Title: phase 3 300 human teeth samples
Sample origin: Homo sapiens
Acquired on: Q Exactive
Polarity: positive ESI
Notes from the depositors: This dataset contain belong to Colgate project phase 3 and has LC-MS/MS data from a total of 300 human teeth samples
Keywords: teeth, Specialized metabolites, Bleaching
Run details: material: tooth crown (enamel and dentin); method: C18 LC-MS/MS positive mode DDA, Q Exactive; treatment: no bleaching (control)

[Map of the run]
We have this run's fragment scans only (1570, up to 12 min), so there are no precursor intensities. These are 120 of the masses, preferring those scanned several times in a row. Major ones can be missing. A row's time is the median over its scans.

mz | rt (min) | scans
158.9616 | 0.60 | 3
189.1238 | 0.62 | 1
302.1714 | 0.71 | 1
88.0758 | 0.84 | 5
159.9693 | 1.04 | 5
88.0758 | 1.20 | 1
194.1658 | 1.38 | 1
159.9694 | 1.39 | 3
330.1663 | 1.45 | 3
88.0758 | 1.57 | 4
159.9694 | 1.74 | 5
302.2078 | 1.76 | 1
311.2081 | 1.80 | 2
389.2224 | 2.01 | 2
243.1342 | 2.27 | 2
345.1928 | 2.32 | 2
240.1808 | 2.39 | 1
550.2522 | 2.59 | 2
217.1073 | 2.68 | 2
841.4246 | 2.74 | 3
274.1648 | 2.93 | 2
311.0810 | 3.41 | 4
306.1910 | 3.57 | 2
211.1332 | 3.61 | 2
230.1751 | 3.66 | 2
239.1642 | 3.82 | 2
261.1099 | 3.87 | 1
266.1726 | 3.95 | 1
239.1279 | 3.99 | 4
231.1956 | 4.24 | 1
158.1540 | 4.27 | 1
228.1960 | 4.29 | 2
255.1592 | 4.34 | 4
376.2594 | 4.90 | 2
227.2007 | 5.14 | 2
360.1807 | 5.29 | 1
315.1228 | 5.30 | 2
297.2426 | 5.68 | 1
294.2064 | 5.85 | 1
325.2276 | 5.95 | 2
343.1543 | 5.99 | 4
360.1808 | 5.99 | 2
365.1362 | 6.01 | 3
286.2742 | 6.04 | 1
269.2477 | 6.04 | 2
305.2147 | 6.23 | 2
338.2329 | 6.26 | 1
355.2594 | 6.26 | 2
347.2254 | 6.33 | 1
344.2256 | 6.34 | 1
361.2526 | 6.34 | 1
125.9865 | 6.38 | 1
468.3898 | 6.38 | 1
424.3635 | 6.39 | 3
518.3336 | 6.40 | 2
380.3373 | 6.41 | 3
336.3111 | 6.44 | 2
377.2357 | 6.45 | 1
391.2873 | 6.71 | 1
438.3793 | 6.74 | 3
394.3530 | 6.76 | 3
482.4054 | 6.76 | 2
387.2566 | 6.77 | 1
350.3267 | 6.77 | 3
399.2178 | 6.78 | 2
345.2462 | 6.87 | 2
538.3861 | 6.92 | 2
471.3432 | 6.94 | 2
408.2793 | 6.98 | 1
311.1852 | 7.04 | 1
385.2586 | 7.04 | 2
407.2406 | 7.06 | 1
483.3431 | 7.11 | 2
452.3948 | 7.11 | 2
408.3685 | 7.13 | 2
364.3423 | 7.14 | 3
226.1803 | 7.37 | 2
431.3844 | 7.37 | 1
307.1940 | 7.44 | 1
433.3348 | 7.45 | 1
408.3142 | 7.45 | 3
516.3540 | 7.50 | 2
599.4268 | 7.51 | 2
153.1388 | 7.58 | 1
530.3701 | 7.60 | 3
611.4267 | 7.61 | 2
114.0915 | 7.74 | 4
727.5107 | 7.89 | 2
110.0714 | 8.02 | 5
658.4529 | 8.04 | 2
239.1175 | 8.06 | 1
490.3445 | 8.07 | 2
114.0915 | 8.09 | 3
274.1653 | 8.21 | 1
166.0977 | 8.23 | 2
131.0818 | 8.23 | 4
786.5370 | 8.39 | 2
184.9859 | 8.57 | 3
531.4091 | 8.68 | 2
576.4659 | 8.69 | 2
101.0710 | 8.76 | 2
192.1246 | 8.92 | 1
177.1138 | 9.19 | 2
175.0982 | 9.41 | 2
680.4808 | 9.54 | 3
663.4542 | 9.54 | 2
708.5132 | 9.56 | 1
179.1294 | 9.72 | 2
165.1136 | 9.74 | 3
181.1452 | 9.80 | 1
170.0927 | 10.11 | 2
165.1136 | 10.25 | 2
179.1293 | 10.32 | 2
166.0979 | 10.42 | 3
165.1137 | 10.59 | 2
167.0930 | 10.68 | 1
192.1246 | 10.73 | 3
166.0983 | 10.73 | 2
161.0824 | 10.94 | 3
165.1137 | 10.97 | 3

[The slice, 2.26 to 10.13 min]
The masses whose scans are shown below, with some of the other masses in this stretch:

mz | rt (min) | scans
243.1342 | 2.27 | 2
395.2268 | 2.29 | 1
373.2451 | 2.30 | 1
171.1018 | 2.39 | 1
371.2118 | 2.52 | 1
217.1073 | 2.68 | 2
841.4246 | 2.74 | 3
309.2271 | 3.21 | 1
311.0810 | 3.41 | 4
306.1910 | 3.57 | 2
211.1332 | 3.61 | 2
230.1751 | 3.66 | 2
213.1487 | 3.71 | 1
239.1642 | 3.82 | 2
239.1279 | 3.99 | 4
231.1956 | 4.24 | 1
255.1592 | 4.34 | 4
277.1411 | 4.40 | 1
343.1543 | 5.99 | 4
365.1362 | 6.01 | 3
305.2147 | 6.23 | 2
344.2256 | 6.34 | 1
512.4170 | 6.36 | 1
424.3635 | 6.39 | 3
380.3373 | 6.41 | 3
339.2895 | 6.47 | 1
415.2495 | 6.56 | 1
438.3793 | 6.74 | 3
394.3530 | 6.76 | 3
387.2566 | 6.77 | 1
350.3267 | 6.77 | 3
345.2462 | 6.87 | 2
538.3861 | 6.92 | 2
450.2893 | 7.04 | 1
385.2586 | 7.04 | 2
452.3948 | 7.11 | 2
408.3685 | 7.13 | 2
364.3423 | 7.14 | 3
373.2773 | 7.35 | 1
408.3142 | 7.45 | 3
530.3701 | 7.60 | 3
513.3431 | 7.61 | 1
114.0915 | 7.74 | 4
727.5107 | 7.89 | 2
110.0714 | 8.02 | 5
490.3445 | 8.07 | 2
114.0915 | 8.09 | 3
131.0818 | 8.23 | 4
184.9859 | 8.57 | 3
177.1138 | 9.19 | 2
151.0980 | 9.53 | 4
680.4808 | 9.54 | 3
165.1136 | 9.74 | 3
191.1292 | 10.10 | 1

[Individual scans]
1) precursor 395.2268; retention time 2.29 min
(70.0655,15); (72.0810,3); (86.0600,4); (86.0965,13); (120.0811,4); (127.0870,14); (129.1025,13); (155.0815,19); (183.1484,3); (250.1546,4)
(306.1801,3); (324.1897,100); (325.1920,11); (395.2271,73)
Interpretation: Ion C17H32N4NaO5+, likely [M+Na]+ of C17H32N4O5; structure open. Another ion of the same compound would help confirm this. Confidence 0.93.
Assigned peaks:
  395.2271: C17H32N4NaO5+ (precursor)
  324.1897: C14H27N3NaO4+
  155.0815: C7H11N2O2+
  129.1025: C6H13N2O+
  127.0870: C6H11N2O+
  120.0811: C8H10N+
  86.0965: C5H12N+
  86.0600: C4H8NO+
  70.0655: C4H8N+

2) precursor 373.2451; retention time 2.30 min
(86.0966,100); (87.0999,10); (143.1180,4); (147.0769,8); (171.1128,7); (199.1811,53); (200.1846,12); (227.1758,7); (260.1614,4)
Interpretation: Comes out with scan 1, and together they fit one molecule, C17H32N4O5, as [M+Na]+ there and [M+H]+ here. The ion is then C17H33N4O5+.
Assigned peaks:
  260.1614: C11H22N3O4+
  227.1758: C12H23N2O2+
  199.1811: C11H23N2O+
  171.1128: C8H15N2O2+
  147.0769: C5H11N2O3+
  143.1180: C7H15N2O+
  86.0966: C5H12N+

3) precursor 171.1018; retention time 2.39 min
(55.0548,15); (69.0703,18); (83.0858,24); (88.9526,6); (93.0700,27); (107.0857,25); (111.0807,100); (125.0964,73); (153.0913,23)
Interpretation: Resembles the [M+H]+ spectrum of 3-phenyllactic acid (O=C(O)C(O)Cc1ccccc1, m/z 167.0703); the precursor differs by +H4. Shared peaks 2, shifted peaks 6. So [M+H]+ of C9H14O3. The link is tentative.
Assigned peaks:
  153.0913: C9H13O2+
  125.0964: C8H13O+
  111.0807: C7H11O+
  107.0857: C8H11+
  93.0700: C7H9+
  83.0858: C6H11+

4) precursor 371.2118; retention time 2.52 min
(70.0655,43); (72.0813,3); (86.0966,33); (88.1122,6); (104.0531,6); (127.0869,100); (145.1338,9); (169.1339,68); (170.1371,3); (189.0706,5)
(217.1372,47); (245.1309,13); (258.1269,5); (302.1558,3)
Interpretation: Fragments with one fitting formula: 169.1339 C9H17N2O+, 145.1338 C7H17N2O+, 127.0869 C6H11N2O+, 88.1122 C5H14N+, 86.0966 C5H12N+, 70.0655 C4H8N+. Candidate ion formulas, none certain: C17H31N4O3S+ 0.18. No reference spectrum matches.

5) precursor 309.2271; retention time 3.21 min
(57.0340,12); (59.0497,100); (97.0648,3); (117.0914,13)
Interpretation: Ion C15H33O6+, likely [M+H]+ of C15H32O6; structure open. Confidence 0.99. Likely class: Organooxygen compounds.
Assigned peaks:
  117.0914: C6H13O2+
  59.0497: C3H7O+
  57.0340: C3H5O+
Possible structures for C15H32O6 [M+H]+ (probability):
  PPG (5), CC(O)COC(C)COC(C)COC(C)COC(C)CO, p=0.28
  CC(O)COCC(C)OC(C)COCC(C)OC(C)CO, p=0.08
  CC(O)COC(C)COCC(C)OCC(C)OCC(C)O, p=0.04
  OCCCOCCCOCCCOCCCOCCCO, p=0.03
  something else, p=0.57

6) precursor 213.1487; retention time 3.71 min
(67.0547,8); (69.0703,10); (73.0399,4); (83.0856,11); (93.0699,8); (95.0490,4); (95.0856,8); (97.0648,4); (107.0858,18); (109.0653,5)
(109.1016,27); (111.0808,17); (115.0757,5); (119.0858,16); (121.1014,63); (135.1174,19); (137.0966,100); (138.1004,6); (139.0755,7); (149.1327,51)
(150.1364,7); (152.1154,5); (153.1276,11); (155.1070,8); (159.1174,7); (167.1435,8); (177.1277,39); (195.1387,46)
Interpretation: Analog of 2-((1S)-1-Hydroxypentyl)-4-methoxy-2,3-dihydropyran-6-one (CCCCC(O)C1CC(OC)=CC(=O)O1); mass difference -1.9793, +CH2 -O. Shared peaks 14, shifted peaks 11. So [M+H]+ of C12H20O3. The link is tentative.
Assigned peaks:
  195.1387: C12H19O2+
  177.1277: C12H17O+
  167.1435: C11H19O+
  155.1070: C9H15O2+
  153.1276: C10H17O+
  149.1327: C11H17+
  139.0755: C8H11O2+
  137.0966: C9H13O+
  135.1174: C10H15+
  121.1014: C9H13+
  119.0858: C9H11+
  111.0808: C7H11O+
  109.1016: C8H13+
  109.0653: C7H9O+
  107.0858: C8H11+
  97.0648: C6H9O+
  95.0856: C7H11+
  95.0490: C6H7O+
  93.0699: C7H9+
  83.0856: C6H11+
  69.0703: C5H9+
  67.0547: C5H7+

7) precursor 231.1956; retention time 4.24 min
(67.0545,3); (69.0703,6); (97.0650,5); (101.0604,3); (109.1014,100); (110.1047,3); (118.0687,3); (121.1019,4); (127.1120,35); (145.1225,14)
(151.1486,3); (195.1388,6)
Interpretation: Ion C13H27O3+, likely [M+H]+ of C13H26O3; structure open. Confidence 0.98.
Assigned peaks:
  145.1225: C8H17O2+
  127.1120: C8H15O+
  109.1014: C8H13+
  97.0650: C6H9O+
  69.0703: C5H9+

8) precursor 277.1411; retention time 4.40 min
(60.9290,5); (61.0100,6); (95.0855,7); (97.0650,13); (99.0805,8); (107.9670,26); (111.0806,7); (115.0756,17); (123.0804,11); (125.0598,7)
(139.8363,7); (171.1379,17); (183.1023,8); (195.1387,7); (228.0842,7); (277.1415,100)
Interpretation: Ion C14H22NaO4+, likely [M+Na]+ of C14H22O4; structure open. Another ion of the same compound would help confirm this. Confidence 0.91.
Assigned peaks:
  277.1415: C14H22NaO4+ (precursor)
  195.1387: C12H19O2+
  183.1023: C10H15O3+
  171.1379: C10H19O2+
  125.0598: C7H9O2+
  123.0804: C8H11O+
  115.0756: C6H11O2+
  111.0806: C7H11O+
  99.0805: C6H11O+
  97.0650: C6H9O+
  95.0855: C7H11+

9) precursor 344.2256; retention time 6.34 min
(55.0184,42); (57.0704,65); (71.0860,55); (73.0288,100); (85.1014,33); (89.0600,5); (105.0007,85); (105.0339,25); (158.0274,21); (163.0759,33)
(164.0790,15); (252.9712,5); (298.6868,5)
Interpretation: Ion C18H34NO3S+, likely [M+H]+ of C18H33NO3S; structure open. Confidence 0.72.
Assigned peaks:
  163.0759: C10H11O2+
  158.0274: C6H8NO2S+
  105.0339: C7H5O+
  105.0007: C3H5O2S+
  85.1014: C6H13+
  73.0288: C3H5O2+
  71.0860: C5H11+
  57.0704: C4H9+
  55.0184: C3H3O+
Possible structures for C18H33NO3S [M+H]+ (probability):
  CCCCCCCCCCCCOC(=O)CCS(=O)CCC#N (in silico), p=0.15
  something else, p=0.85

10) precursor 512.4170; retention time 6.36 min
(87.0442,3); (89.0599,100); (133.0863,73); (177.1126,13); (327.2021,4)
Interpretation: Ion C26H58NO8+, likely [M+NH4]+ of C26H54O8; structure open. Confidence 0.96. Likely class: Organooxygen compounds.
Assigned peaks:
  177.1126: C8H17O4+
  133.0863: C6H13O3+
  89.0599: C4H9O2+

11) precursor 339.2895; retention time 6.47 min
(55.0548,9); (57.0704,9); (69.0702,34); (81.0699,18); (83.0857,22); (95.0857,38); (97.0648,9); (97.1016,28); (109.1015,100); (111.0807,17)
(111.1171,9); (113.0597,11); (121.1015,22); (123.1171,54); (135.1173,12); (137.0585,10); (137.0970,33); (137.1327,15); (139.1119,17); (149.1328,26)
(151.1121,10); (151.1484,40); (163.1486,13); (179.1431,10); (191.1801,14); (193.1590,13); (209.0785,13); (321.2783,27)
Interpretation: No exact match. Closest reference: MG 16:1 ([M+H-H2O]+ 311.2581), shifted by +28.0313 (+C2H4). (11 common, 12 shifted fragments) That gives C21H39O3+. Treat the relationship as a lead only.
Assigned peaks:
  191.1801: C14H23+
  163.1486: C12H19+
  151.1484: C11H19+
  149.1328: C11H17+
  139.1119: C9H15O+
  137.1327: C10H17+
  135.1173: C10H15+
  123.1171: C9H15+
  121.1015: C9H13+
  111.1171: C8H15+
  111.0807: C7H11O+
  109.1015: C8H13+
  97.1016: C7H13+
  97.0648: C6H9O+
  95.0857: C7H11+
  83.0857: C6H11+
  81.0699: C6H9+
  69.0702: C5H9+
  57.0704: C4H9+
  55.0548: C4H7+

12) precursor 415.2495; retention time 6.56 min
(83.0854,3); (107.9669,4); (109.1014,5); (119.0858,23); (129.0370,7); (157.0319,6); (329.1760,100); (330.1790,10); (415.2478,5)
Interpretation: Fragments with one fitting formula: 119.0858 C9H11+, 109.1014 C8H13+. Candidate ion formulas, none certain: C26H31N4O+ 0.37; C25H35O5+ 0.21. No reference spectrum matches.

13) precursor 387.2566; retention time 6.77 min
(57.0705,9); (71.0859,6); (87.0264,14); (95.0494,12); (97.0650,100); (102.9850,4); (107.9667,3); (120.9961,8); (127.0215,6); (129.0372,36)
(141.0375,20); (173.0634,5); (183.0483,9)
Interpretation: Best formula C21H38O4S as [M+H]+; not identified further.
Assigned peaks:
  183.0483: C9H11O2S+
  173.0634: C8H13O2S+
  141.0375: C7H9OS+
  129.0372: C6H9OS+
  127.0215: C6H7OS+
  120.9961: C3H5O3S+
  97.0650: C6H9O+
  95.0494: C6H7O+
  87.0264: C4H7S+
  71.0859: C5H11+
  57.0705: C4H9+

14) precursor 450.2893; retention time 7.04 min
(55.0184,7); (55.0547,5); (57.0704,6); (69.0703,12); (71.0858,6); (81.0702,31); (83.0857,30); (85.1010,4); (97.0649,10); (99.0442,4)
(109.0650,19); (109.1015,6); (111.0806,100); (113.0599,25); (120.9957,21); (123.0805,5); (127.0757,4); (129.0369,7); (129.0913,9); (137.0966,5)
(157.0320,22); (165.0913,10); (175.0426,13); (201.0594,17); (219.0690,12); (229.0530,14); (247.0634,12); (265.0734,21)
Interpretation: Candidate ion formulas, none certain: C22H44NO6S+ 0.64. If C22H44NO6S+: assigned ions: 247.0634 C10H15O5S+, 229.0530 C10H13O4S+, 219.0690 C9H15O4S+, 201.0594 C9H13O3S+, 175.0426 C7H11O3S+, 165.0913 C10H13O2+, 157.0320 C7H9O2S+, 137.0966 C9H13O+, 129.0913 C7H13O2+, 129.0369 C6H9OS+, 127.0757 C7H11O2+, 123.0805 C8H11O+, 120.9957 C3H5O3S+, 113.0599 C6H9O2+, 111.0806 C7H11O+, 109.1015 C8H13+, 109.0650 C7H9O+, 99.0442 C5H7O2+, 97.0649 C6H9O+, 85.1010 C6H13+, 83.0857 C6H11+, 81.0702 C6H9+, 71.0858 C5H11+, 69.0703 C5H9+, 57.0704 C4H9+, 55.0547 C4H7+, 55.0184 C3H3O+. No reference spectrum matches.

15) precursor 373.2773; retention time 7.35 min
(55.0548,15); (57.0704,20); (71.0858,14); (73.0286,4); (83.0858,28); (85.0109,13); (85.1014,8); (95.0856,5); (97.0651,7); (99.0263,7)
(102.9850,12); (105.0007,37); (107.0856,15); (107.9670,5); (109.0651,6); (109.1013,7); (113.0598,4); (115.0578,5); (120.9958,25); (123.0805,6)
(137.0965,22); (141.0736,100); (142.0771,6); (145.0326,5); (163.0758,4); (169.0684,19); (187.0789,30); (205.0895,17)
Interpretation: Ion C21H41O3S+, likely [M+H]+ of C21H40O3S; structure open. Confidence 0.91.
Assigned peaks:
  205.0895: C9H17O3S+
  187.0789: C9H15O2S+
  169.0684: C9H13OS+
  145.0326: C6H9O2S+
  141.0736: C8H13S+
  137.0965: C9H13O+
  123.0805: C8H11O+
  120.9958: C3H5O3S+
  115.0578: C6H11S+
  109.1013: C8H13+
  109.0651: C7H9O+
  107.0856: C8H11+
  105.0007: C3H5O2S+
  102.9850: C3H3O2S+
  99.0263: C5H7S+
  97.0651: C6H9O+
  95.0856: C7H11+
  85.1014: C6H13+
  85.0109: C4H5S+
  83.0858: C6H11+
  73.0286: C3H5O2+
  71.0858: C5H11+
  57.0704: C4H9+
  55.0548: C4H7+

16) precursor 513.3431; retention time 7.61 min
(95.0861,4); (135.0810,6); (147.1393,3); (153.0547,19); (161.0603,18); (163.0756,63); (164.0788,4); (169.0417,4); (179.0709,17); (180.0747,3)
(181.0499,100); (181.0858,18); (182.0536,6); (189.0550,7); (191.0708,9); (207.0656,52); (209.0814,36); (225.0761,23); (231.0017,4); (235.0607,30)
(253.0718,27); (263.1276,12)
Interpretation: The ion is C28H49O8+. Confidence 0.90.
Assigned peaks:
  263.1276: C15H19O4+
  253.0718: C12H13O6+
  235.0607: C12H11O5+
  225.0761: C11H13O5+
  209.0814: C11H13O4+
  207.0656: C11H11O4+
  191.0708: C11H11O3+
  189.0550: C11H9O3+
  181.0858: C10H13O3+
  181.0499: C9H9O4+
  179.0709: C10H11O3+
  163.0756: C10H11O2+
  161.0603: C10H9O2+
  153.0547: C8H9O3+
  135.0810: C9H11O+

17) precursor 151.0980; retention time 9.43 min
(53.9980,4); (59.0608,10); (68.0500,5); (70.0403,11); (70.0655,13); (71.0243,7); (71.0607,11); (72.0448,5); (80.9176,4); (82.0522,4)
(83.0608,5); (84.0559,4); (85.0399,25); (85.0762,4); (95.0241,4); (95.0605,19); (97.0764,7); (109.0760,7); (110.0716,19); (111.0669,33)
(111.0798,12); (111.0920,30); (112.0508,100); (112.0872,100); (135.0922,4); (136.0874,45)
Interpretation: The ion is C7H11N4+. Confidence 0.98.
Assigned peaks:
  112.0872: C5H10N3+
  111.0920: C6H11N2+
  111.0669: C4H7N4+
  110.0716: C5H8N3+
  109.0760: C6H9N2+
  97.0764: C5H9N2+
  95.0605: C5H7N2+
  85.0762: C4H9N2+
  83.0608: C4H7N2+
  71.0607: C3H7N2+
  70.0655: C4H8N+
  68.0500: C4H6N+
  59.0608: C2H7N2+

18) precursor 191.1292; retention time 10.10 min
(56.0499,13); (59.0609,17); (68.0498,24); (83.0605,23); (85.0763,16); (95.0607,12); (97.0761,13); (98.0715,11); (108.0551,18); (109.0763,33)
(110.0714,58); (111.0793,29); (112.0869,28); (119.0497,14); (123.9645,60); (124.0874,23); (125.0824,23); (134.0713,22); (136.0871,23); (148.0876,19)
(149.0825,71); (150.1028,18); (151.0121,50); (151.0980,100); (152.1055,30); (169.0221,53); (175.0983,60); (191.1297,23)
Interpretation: Best ion formula, uncertain: C10H15N4+. Confidence 0.53.
Assigned peaks:
  191.1297: C10H15N4+ (precursor)
  175.0983: C9H11N4+
  152.1055: C7H12N4+•
  151.0980: C7H11N4+
  150.1028: C8H12N3+
  149.0825: C7H9N4+
  148.0876: C8H10N3+
  136.0871: C7H10N3+
  134.0713: C7H8N3+
  125.0824: C5H9N4+
  124.0874: C6H10N3+
  112.0869: C5H10N3+
  110.0714: C5H8N3+
  109.0763: C6H9N2+
  108.0551: C5H6N3+
  98.0715: C4H8N3+
  97.0761: C5H9N2+
  95.0607: C5H7N2+
  85.0763: C4H9N2+
  83.0605: C4H7N2+
  68.0498: C4H6N+
  59.0609: C2H7N2+
  56.0499: C3H6N+

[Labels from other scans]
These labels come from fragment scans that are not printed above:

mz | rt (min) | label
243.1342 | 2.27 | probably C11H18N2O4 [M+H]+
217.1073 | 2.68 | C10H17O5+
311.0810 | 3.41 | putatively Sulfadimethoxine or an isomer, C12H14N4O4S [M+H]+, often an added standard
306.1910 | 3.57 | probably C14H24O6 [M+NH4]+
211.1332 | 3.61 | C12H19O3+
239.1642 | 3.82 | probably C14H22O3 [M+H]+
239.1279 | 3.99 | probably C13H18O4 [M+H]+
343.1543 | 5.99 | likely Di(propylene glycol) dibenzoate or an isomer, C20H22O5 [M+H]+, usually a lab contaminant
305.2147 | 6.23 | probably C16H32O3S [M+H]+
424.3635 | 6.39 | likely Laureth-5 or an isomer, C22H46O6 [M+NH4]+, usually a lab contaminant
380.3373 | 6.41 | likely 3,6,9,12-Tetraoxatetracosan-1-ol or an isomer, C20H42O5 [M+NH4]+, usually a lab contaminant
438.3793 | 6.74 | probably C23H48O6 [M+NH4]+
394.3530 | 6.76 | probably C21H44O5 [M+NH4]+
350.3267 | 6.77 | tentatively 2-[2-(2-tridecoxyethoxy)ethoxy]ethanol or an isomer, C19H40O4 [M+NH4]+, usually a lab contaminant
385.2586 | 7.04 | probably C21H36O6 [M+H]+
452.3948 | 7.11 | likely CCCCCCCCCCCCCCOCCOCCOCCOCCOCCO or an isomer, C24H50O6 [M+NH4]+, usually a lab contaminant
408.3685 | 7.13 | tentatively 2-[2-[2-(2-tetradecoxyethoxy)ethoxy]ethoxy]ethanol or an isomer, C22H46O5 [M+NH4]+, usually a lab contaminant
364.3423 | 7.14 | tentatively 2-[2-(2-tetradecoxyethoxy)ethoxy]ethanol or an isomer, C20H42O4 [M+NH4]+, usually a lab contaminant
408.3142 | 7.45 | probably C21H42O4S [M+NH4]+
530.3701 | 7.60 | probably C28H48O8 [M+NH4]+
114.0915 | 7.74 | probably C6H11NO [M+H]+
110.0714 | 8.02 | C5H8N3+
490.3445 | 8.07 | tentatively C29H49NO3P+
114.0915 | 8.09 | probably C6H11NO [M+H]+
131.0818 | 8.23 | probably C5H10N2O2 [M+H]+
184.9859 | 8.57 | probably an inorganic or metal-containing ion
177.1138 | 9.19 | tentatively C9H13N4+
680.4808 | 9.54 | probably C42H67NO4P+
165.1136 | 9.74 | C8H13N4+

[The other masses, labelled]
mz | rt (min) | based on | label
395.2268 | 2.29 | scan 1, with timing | probably [M+Na]+ of the molecule that gives 373.2451 (C17H32N4O5)
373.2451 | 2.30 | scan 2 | probably C17H32N4O5 [M+H]+
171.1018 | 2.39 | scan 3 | probably C9H14O3 [M+H]+
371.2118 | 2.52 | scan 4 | unknown
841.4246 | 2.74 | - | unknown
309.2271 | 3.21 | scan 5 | probably C15H32O6 [M+H]+
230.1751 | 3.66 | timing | probably [M+NH4]+ of the molecule that gives 213.1487 (C12H20O3)
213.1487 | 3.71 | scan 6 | probably C12H20O3 [M+H]+
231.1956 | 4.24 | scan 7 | probably C13H26O3 [M+H]+
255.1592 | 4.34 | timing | probably [M+H]+ of the molecule that gives 277.1411 (C14H22O4)
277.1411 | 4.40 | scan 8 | probably C14H22O4 [M+Na]+
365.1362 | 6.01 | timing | probably [M+Na]+ of the molecule that gives 343.1543 (likely Di(propylene glycol) dibenzoate or an isomer), usually a lab contaminant
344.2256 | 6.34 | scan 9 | probably C18H33NO3S [M+H]+
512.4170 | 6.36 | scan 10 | probably C26H54O8 [M+NH4]+, in a PEG-type series, so probably a contaminant
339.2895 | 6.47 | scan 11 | C21H39O3+
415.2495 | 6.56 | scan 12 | unknown
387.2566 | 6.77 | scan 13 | probably C21H38O4S [M+H]+
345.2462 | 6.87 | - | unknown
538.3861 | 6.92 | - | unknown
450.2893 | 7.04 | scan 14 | unknown
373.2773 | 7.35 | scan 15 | probably C21H40O3S [M+H]+
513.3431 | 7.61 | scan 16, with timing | probably [M+H]+ of the molecule that gives 530.3701 (C28H48O8)
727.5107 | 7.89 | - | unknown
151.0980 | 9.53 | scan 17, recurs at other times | C7H11N4+ (perhaps background, or a peak's tail)
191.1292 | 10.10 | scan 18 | tentatively C10H15N4+

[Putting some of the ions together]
- At 2.30 min, 2 masses probably come from one molecule, C17H32N4O5: 373.2451 [M+H]+ and 395.2268 [M+Na]+.
- At 3.71 min, 2 masses probably come from one molecule, C12H20O3: 213.1487 [M+H]+ and 230.1751 [M+NH4]+.
- At 4.40 min, 2 masses probably come from one molecule, C14H22O4: 277.1411 [M+Na]+ and 255.1592 [M+H]+.
- At 5.99 min, 2 masses probably come from one molecule, likely Di(propylene glycol) dibenzoate or an isomer (C20H22O5), usually a lab contaminant: 343.1543 [M+H]+ and 365.1362 [M+Na]+.
- At 7.60 min, 2 masses probably come from one molecule, C28H48O8: 530.3701 [M+NH4]+ and 513.3431 [M+H]+.